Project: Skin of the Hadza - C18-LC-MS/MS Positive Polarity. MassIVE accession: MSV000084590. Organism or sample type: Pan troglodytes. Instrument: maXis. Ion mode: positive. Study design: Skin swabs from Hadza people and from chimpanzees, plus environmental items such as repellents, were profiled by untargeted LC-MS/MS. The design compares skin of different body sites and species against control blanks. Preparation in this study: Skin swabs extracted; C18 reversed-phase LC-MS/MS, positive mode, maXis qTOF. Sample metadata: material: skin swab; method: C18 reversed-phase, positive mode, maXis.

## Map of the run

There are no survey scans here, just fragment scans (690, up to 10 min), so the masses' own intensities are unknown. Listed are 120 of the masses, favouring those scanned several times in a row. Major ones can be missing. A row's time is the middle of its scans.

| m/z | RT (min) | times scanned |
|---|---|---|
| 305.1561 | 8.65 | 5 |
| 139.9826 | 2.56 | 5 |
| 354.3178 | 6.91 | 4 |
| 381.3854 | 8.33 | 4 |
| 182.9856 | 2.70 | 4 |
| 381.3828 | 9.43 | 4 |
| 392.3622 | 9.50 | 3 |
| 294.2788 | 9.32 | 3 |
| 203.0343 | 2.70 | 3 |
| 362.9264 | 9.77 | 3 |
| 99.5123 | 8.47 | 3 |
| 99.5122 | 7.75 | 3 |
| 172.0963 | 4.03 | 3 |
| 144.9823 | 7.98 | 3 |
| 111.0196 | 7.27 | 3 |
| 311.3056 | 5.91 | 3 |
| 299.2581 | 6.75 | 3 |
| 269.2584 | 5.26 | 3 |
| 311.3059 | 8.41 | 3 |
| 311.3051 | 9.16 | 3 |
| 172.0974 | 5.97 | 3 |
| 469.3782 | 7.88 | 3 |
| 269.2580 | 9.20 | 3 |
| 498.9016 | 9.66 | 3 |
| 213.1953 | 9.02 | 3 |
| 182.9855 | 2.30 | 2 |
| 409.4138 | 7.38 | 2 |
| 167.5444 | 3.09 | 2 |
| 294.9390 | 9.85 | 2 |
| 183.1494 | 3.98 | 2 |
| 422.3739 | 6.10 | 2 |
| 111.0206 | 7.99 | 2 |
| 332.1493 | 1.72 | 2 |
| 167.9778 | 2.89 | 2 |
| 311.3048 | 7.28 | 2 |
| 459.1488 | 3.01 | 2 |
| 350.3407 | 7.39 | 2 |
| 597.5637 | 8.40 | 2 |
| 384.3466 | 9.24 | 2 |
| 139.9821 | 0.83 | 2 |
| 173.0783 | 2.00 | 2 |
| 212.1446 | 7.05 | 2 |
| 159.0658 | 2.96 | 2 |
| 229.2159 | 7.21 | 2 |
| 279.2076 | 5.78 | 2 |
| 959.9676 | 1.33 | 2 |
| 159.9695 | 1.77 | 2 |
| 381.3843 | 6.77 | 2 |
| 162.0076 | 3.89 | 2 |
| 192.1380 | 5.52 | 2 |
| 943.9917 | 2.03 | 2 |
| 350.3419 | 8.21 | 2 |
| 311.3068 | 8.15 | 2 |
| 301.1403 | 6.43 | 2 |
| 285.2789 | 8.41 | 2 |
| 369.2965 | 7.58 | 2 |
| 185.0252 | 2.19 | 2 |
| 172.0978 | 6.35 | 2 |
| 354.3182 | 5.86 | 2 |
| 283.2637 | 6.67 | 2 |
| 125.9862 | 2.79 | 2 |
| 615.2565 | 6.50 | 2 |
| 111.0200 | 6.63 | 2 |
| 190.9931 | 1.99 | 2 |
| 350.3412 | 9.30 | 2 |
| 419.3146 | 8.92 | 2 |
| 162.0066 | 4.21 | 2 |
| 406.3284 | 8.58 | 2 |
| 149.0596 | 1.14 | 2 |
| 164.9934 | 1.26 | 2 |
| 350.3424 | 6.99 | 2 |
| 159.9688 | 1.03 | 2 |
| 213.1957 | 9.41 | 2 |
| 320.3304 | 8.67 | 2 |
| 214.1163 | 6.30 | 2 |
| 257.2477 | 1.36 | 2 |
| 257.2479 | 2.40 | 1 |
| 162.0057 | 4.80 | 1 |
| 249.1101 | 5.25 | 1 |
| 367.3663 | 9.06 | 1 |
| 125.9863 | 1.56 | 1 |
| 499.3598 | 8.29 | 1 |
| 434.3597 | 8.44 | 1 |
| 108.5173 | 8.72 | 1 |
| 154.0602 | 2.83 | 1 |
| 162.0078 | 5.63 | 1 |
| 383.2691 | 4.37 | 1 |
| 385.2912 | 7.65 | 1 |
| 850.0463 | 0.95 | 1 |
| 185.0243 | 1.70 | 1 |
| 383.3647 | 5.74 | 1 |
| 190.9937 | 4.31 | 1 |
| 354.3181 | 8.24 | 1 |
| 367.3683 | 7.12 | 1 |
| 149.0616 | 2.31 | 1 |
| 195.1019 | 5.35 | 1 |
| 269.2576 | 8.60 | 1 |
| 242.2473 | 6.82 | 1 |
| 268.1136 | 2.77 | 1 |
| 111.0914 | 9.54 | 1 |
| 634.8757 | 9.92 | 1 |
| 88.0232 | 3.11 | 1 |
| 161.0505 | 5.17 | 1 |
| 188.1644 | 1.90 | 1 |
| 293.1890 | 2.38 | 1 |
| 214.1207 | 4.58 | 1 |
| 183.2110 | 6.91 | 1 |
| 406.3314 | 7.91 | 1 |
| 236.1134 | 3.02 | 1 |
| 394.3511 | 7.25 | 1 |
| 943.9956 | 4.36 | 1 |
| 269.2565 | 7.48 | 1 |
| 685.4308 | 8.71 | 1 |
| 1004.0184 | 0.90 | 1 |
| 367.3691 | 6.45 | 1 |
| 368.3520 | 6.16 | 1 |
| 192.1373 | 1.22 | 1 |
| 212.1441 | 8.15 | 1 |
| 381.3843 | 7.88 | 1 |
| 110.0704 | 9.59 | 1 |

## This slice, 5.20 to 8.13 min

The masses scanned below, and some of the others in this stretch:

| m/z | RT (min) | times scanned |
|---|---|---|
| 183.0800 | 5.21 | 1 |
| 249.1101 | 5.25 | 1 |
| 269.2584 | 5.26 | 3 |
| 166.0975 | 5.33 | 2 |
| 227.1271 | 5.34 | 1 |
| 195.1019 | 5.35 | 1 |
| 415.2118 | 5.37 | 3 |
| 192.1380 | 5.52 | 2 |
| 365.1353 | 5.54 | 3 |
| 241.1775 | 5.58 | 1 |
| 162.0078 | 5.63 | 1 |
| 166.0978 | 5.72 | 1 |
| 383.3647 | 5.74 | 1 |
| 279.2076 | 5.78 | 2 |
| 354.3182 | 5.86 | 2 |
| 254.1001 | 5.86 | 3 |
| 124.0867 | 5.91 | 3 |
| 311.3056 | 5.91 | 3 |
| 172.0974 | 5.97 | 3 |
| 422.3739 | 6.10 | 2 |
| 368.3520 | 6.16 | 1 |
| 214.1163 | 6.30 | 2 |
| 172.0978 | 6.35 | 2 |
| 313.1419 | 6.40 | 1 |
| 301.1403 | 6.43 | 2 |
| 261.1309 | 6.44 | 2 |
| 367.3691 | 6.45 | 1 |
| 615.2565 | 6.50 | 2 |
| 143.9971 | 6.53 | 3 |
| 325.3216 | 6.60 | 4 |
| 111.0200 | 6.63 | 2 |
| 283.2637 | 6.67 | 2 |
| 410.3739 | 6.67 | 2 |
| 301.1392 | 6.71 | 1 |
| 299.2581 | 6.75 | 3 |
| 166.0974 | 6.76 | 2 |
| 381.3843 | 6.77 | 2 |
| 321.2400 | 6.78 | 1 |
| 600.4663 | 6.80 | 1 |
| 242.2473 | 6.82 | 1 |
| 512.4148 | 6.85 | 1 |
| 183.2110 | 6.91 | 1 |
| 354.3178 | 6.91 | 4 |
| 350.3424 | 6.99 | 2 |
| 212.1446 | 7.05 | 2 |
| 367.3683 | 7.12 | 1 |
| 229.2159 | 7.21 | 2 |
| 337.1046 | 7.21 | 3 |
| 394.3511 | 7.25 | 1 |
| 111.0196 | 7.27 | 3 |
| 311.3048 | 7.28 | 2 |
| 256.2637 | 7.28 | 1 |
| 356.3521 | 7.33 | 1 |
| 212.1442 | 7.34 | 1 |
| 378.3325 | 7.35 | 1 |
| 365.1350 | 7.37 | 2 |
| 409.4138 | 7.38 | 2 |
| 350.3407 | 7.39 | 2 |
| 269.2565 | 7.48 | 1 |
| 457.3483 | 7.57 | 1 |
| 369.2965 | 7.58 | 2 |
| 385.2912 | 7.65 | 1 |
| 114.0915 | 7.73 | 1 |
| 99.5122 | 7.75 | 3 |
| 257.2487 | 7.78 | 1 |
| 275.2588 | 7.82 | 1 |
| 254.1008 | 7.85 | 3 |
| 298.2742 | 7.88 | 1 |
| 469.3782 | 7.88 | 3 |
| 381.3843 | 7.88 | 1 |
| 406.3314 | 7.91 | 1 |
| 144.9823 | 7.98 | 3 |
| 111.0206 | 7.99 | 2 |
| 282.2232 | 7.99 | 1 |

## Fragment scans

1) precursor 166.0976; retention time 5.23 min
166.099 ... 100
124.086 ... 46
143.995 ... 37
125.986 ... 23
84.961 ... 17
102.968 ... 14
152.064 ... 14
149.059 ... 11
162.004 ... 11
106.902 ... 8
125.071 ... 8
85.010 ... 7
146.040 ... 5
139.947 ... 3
Best ion formula, uncertain: C8H12N3O+. A better scan would help confirm this.

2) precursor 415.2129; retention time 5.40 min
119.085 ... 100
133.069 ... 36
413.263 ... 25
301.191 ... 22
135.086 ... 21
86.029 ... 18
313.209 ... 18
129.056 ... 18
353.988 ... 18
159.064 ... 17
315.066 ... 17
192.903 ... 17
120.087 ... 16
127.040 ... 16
Composition C22H32NaO6+; not identified further. A better scan would help confirm this. Some main peaks are unassigned, so the spectrum may be mixed.

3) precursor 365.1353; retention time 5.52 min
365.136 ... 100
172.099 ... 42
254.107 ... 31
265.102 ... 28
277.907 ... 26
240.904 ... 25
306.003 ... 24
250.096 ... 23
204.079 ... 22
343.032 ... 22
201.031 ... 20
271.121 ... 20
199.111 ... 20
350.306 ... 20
Tentative formulas, best first: C17H21N2O7+, score 0.18.

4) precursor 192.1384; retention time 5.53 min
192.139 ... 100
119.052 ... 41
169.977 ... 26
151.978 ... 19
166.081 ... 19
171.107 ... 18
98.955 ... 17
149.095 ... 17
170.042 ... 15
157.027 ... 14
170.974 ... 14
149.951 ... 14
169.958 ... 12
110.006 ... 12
Composition C12H18NO+; not identified further. A better scan would help confirm this. Some main peaks are unassigned, so the spectrum may be mixed.

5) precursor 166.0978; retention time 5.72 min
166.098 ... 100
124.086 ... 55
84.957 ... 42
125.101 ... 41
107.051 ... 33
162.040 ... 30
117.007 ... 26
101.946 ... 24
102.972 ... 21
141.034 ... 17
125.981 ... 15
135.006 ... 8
Best ion formula, uncertain: C8H12N3O+. A better scan would help confirm this. Some main peaks are unassigned, so the spectrum may be mixed.

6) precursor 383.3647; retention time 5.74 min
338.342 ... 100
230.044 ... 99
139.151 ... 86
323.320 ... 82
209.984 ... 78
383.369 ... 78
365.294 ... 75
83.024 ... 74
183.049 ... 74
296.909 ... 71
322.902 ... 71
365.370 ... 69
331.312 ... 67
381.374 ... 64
Mass differences fit CH3NO to 338.342. Low-mass fragments fit 83.024 C3H3N2O+.

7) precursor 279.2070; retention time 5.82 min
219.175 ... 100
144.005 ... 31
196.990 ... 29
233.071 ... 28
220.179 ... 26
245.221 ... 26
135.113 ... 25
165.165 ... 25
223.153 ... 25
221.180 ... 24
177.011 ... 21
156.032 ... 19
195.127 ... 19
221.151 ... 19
Best ion formula, uncertain: C16H27N2O2+. A better scan would help confirm this. Some main peaks are unassigned, so the spectrum may be mixed.

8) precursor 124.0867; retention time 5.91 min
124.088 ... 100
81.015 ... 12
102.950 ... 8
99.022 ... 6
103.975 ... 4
Best ion formula, uncertain: C6H10N3+. A better scan would help confirm this.

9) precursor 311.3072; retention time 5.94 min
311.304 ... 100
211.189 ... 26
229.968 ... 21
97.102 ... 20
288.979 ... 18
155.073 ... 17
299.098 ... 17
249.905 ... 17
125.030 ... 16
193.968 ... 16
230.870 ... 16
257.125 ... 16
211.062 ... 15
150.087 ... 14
Best ion formula, uncertain: C19H39N2O+. A better scan would help confirm this. Some main peaks are unassigned, so the spectrum may be mixed.

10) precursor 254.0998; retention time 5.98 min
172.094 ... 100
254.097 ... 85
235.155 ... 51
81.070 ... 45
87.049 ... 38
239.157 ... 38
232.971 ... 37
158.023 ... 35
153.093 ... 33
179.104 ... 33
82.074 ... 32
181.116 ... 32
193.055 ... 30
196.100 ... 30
Low-mass fragments fit 81.070 C6H9+.

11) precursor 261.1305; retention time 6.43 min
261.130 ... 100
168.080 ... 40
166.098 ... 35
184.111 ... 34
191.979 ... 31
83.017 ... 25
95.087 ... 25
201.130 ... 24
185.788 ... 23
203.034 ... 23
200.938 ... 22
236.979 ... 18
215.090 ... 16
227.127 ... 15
Mass differences fit C2H6O to 215.090. Low-mass fragments fit 95.087 C7H11+.

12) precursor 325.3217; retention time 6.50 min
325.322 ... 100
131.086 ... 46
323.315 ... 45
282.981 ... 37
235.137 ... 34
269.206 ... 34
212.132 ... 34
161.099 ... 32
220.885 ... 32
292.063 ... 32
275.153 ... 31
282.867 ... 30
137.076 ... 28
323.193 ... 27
Unassigned.

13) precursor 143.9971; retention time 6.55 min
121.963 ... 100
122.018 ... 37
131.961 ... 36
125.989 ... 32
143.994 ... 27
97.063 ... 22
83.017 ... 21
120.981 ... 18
Likely inorganic or metal-containing ion. A better scan would help confirm this. Estimated probability 0.75.

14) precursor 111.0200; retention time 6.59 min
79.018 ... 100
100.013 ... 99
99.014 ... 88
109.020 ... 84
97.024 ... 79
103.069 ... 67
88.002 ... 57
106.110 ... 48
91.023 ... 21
Best ion formula, uncertain: C2H8O3P+. A better scan would help confirm this. Some main peaks are unassigned, so the spectrum may be mixed.

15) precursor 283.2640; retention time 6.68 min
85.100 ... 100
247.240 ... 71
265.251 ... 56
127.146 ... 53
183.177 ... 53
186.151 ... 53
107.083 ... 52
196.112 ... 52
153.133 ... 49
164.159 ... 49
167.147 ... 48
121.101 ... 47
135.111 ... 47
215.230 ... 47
Composition C18H35O2+; not identified further. Some main peaks are unassigned, so the spectrum may be mixed.

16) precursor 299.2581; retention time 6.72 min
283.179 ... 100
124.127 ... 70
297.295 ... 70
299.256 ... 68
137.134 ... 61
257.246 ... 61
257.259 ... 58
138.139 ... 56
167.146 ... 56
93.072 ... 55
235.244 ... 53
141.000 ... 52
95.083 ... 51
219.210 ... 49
Best ion formula, uncertain: C18H35O3+. Some main peaks are unassigned, so the spectrum may be mixed.

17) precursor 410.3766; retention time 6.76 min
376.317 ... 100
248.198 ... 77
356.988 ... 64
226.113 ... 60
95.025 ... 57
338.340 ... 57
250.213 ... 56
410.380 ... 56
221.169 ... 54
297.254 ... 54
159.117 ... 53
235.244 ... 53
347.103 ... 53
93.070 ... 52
Low-mass fragments fit 159.117 C12H15+, 93.070 C7H9+.

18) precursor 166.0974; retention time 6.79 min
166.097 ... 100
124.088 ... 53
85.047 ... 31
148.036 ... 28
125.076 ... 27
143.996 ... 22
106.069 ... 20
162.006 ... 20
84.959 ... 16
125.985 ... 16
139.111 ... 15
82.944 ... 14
Best ion formula, uncertain: C8H12N3O+. A better scan would help confirm this.

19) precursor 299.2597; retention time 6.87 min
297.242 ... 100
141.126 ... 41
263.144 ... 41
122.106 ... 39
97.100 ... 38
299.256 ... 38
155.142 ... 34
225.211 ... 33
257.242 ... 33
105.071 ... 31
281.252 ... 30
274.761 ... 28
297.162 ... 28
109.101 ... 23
C18H35O3+; most likely C18H34O3 as [M+H]+. No structure assigned.

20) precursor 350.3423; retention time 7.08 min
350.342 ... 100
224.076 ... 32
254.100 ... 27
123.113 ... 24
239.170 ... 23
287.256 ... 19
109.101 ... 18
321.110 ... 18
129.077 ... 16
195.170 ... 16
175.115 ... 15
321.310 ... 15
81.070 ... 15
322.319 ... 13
Best ion formula, uncertain: C23H44NO+. Another ion of the same compound would help confirm this. Some main peaks are unassigned, so the spectrum may be mixed.

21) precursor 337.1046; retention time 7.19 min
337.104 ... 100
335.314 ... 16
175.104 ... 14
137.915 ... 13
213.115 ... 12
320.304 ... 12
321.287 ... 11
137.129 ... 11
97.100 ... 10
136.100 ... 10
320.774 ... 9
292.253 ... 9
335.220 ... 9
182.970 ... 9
Low-mass fragments fit 97.100 C7H13+.

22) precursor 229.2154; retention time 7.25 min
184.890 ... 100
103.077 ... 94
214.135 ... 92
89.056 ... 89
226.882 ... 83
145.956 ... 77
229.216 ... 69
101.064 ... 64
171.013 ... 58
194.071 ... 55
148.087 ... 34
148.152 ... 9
Composition C14H29O2+; not identified further. A better scan would help confirm this. Some main peaks are unassigned, so the spectrum may be mixed.

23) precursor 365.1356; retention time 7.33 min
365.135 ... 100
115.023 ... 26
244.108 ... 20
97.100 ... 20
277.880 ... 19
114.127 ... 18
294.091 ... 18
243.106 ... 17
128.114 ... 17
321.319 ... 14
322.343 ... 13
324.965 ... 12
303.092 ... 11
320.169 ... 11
Low-mass fragments fit 114.127 C7H16N+, 97.100 C7H13+.

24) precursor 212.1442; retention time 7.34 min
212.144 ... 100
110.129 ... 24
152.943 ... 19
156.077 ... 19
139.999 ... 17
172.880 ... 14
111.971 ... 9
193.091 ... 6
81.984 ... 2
Best ion formula, uncertain: C15H18N+. A better scan would help confirm this.

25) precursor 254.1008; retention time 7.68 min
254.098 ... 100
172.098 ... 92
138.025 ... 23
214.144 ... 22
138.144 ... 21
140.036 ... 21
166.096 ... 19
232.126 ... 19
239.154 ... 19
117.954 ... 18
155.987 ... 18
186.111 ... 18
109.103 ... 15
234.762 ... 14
Composition C10H17NNaO5+; not identified further. A better scan would help confirm this.

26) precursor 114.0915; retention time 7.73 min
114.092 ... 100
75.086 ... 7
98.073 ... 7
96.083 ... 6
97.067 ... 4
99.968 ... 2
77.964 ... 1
Composition C6H12NO+; not identified further.

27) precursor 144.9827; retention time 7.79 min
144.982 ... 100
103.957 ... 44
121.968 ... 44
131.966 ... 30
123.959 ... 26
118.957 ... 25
Likely iron adduct ion: FeC3H7NO2+. A better scan would help confirm this. Estimated probability 0.93.

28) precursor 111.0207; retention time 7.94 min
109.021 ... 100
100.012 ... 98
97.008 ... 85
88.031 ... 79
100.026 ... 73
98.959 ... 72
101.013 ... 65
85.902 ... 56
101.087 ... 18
Best ion formula, uncertain: C2H8O3P+. Some main peaks are unassigned, so the spectrum may be mixed.

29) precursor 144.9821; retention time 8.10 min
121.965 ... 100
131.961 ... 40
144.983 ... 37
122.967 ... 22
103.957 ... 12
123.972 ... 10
Likely inorganic or metal-containing ion. Estimated probability 0.80.

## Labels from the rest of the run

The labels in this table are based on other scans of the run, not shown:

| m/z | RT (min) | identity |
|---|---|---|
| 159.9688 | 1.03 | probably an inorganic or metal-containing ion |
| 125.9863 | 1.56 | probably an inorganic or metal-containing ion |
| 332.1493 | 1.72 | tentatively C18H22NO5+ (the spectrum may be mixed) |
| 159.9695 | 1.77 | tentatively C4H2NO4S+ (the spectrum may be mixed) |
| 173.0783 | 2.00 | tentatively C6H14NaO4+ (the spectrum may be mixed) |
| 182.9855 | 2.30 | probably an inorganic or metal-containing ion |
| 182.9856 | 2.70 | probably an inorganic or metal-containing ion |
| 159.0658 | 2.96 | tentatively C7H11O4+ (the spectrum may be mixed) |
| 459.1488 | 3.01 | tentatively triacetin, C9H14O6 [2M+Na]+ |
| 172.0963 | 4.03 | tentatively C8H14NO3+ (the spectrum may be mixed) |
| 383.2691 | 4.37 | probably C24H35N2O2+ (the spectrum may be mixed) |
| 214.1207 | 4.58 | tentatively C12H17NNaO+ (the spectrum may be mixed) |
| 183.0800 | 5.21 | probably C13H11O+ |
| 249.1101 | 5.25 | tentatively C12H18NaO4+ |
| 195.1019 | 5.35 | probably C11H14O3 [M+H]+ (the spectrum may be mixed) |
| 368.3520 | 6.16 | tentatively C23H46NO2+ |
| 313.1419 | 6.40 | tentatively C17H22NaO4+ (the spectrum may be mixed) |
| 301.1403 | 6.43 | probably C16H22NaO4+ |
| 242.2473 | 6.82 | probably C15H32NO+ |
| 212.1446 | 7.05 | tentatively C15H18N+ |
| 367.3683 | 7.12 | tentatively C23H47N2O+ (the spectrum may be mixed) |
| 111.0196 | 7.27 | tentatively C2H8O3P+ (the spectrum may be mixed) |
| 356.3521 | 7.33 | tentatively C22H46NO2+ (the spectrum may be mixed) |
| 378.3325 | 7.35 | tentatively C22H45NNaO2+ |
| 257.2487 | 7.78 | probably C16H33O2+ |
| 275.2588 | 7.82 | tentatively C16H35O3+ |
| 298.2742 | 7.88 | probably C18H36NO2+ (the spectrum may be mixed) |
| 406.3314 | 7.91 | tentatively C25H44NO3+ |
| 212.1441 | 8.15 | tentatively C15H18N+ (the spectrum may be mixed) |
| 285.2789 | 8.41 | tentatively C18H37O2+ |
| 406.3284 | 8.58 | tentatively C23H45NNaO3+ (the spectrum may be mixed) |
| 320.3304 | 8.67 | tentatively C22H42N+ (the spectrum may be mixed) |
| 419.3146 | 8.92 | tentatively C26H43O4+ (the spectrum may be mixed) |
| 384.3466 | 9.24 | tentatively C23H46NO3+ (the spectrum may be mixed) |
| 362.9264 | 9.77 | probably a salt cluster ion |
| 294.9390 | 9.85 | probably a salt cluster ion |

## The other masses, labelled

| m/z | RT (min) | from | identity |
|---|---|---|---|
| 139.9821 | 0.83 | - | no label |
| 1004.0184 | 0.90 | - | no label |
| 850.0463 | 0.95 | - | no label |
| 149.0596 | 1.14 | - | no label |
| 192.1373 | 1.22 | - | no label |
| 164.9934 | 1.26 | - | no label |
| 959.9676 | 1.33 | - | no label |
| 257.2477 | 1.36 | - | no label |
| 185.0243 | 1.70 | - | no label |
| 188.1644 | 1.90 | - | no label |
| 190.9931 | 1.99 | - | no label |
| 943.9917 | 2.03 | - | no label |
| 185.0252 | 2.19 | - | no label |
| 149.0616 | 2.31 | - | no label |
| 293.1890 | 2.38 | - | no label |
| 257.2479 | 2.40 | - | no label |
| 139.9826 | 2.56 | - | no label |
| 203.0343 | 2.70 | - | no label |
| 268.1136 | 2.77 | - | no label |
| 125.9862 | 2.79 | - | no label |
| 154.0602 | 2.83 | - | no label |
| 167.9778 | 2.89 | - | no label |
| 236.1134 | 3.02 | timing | probably [M+NH4]+ of the molecule that gives 459.1488 (tentatively triacetin) |
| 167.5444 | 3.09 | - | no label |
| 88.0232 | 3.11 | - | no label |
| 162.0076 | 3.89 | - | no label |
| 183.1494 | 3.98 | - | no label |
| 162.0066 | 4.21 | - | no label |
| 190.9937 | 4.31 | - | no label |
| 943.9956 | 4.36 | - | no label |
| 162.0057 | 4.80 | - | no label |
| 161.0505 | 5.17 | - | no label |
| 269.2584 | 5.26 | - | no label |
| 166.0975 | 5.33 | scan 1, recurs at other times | tentatively C8H12N3O+ (perhaps background, or a peak's tail) |
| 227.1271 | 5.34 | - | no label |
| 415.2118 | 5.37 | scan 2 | probably C22H32NaO6+ (the spectrum may be mixed) |
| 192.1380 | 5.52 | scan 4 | probably C12H18NO+ (the spectrum may be mixed) |
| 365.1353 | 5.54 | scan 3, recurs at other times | no label (perhaps background, or a peak's tail) |
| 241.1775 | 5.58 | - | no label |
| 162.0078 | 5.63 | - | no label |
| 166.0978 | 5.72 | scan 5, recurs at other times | tentatively C8H12N3O+ (the spectrum may be mixed) (perhaps background, or a peak's tail) |
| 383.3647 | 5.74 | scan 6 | no label |
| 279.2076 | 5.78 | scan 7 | tentatively C16H27N2O2+ (the spectrum may be mixed) |
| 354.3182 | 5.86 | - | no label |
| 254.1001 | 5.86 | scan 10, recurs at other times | no label (perhaps background, or a peak's tail) |
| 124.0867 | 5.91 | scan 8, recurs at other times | tentatively C6H10N3+ (perhaps background, or a peak's tail) |
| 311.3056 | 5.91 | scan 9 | tentatively C19H39N2O+ (the spectrum may be mixed) |
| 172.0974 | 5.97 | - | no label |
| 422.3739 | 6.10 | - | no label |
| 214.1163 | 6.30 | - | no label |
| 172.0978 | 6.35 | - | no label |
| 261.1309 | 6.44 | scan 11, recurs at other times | no label (perhaps background, or a peak's tail) |
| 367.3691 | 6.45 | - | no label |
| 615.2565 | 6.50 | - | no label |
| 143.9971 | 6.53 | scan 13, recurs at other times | probably an inorganic or metal-containing ion (perhaps background, or a peak's tail) |
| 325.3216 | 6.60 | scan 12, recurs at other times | no label (perhaps background, or a peak's tail) |
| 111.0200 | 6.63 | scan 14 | tentatively C2H8O3P+ (the spectrum may be mixed) |
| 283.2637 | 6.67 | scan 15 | probably C18H35O2+ (the spectrum may be mixed) |
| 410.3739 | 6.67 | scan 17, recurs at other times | no label (perhaps background, or a peak's tail) |
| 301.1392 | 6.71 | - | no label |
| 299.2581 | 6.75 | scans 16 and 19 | probably C18H34O3 [M+H]+ |
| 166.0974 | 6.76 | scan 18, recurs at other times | tentatively C8H12N3O+ (perhaps background, or a peak's tail) |
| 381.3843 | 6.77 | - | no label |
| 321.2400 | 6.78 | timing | probably [M+Na]+ of the molecule that gives 299.2581 (C18H34O3) |
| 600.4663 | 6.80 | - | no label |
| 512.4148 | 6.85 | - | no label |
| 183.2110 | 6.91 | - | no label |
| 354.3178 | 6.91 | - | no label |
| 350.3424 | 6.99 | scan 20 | tentatively C23H44NO+ (the spectrum may be mixed) |
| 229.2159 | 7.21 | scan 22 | probably C14H29O2+ (the spectrum may be mixed) |
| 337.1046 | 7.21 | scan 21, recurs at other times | no label (perhaps background, or a peak's tail) |
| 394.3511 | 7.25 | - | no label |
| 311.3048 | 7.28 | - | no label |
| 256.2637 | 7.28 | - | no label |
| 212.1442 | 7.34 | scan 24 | tentatively C15H18N+ |
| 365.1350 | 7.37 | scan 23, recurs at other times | no label (perhaps background, or a peak's tail) |
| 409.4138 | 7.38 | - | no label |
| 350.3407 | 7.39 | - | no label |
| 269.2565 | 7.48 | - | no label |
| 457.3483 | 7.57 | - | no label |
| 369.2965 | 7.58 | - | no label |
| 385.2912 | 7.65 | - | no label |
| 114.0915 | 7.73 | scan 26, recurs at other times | probably C6H12NO+ (perhaps background, or a peak's tail) |
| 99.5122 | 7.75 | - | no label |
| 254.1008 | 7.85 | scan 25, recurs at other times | probably C10H17NNaO5+ (perhaps background, or a peak's tail) |
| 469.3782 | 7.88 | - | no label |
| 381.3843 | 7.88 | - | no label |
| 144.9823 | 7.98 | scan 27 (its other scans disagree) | probably an iron adduct ion |
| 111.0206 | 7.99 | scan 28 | tentatively C2H8O3P+ (the spectrum may be mixed) |
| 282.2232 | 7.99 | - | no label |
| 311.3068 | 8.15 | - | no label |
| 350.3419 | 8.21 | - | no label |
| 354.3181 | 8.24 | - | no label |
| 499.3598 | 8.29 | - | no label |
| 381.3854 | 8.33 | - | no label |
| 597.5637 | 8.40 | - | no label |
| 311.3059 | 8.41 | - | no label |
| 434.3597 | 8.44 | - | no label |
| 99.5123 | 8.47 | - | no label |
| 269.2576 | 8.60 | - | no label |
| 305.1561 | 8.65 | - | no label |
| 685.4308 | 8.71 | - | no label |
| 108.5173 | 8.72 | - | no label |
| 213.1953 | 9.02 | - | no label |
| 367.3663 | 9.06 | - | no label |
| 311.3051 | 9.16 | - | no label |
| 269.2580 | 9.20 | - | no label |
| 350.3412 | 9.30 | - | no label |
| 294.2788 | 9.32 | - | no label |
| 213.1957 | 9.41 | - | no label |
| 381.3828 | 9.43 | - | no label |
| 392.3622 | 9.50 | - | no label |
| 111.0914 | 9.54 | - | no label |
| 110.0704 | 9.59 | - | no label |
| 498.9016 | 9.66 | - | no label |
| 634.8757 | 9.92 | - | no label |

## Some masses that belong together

- At 3.01 min, 2 masses probably come from one molecule, tentatively triacetin (C9H14O6): 459.1488 [2M+Na]+ and 236.1134 [M+NH4]+.
- At 6.75 min, 2 masses probably come from one molecule, C18H34O3: 299.2581 [M+H]+ and 321.2400 [M+Na]+.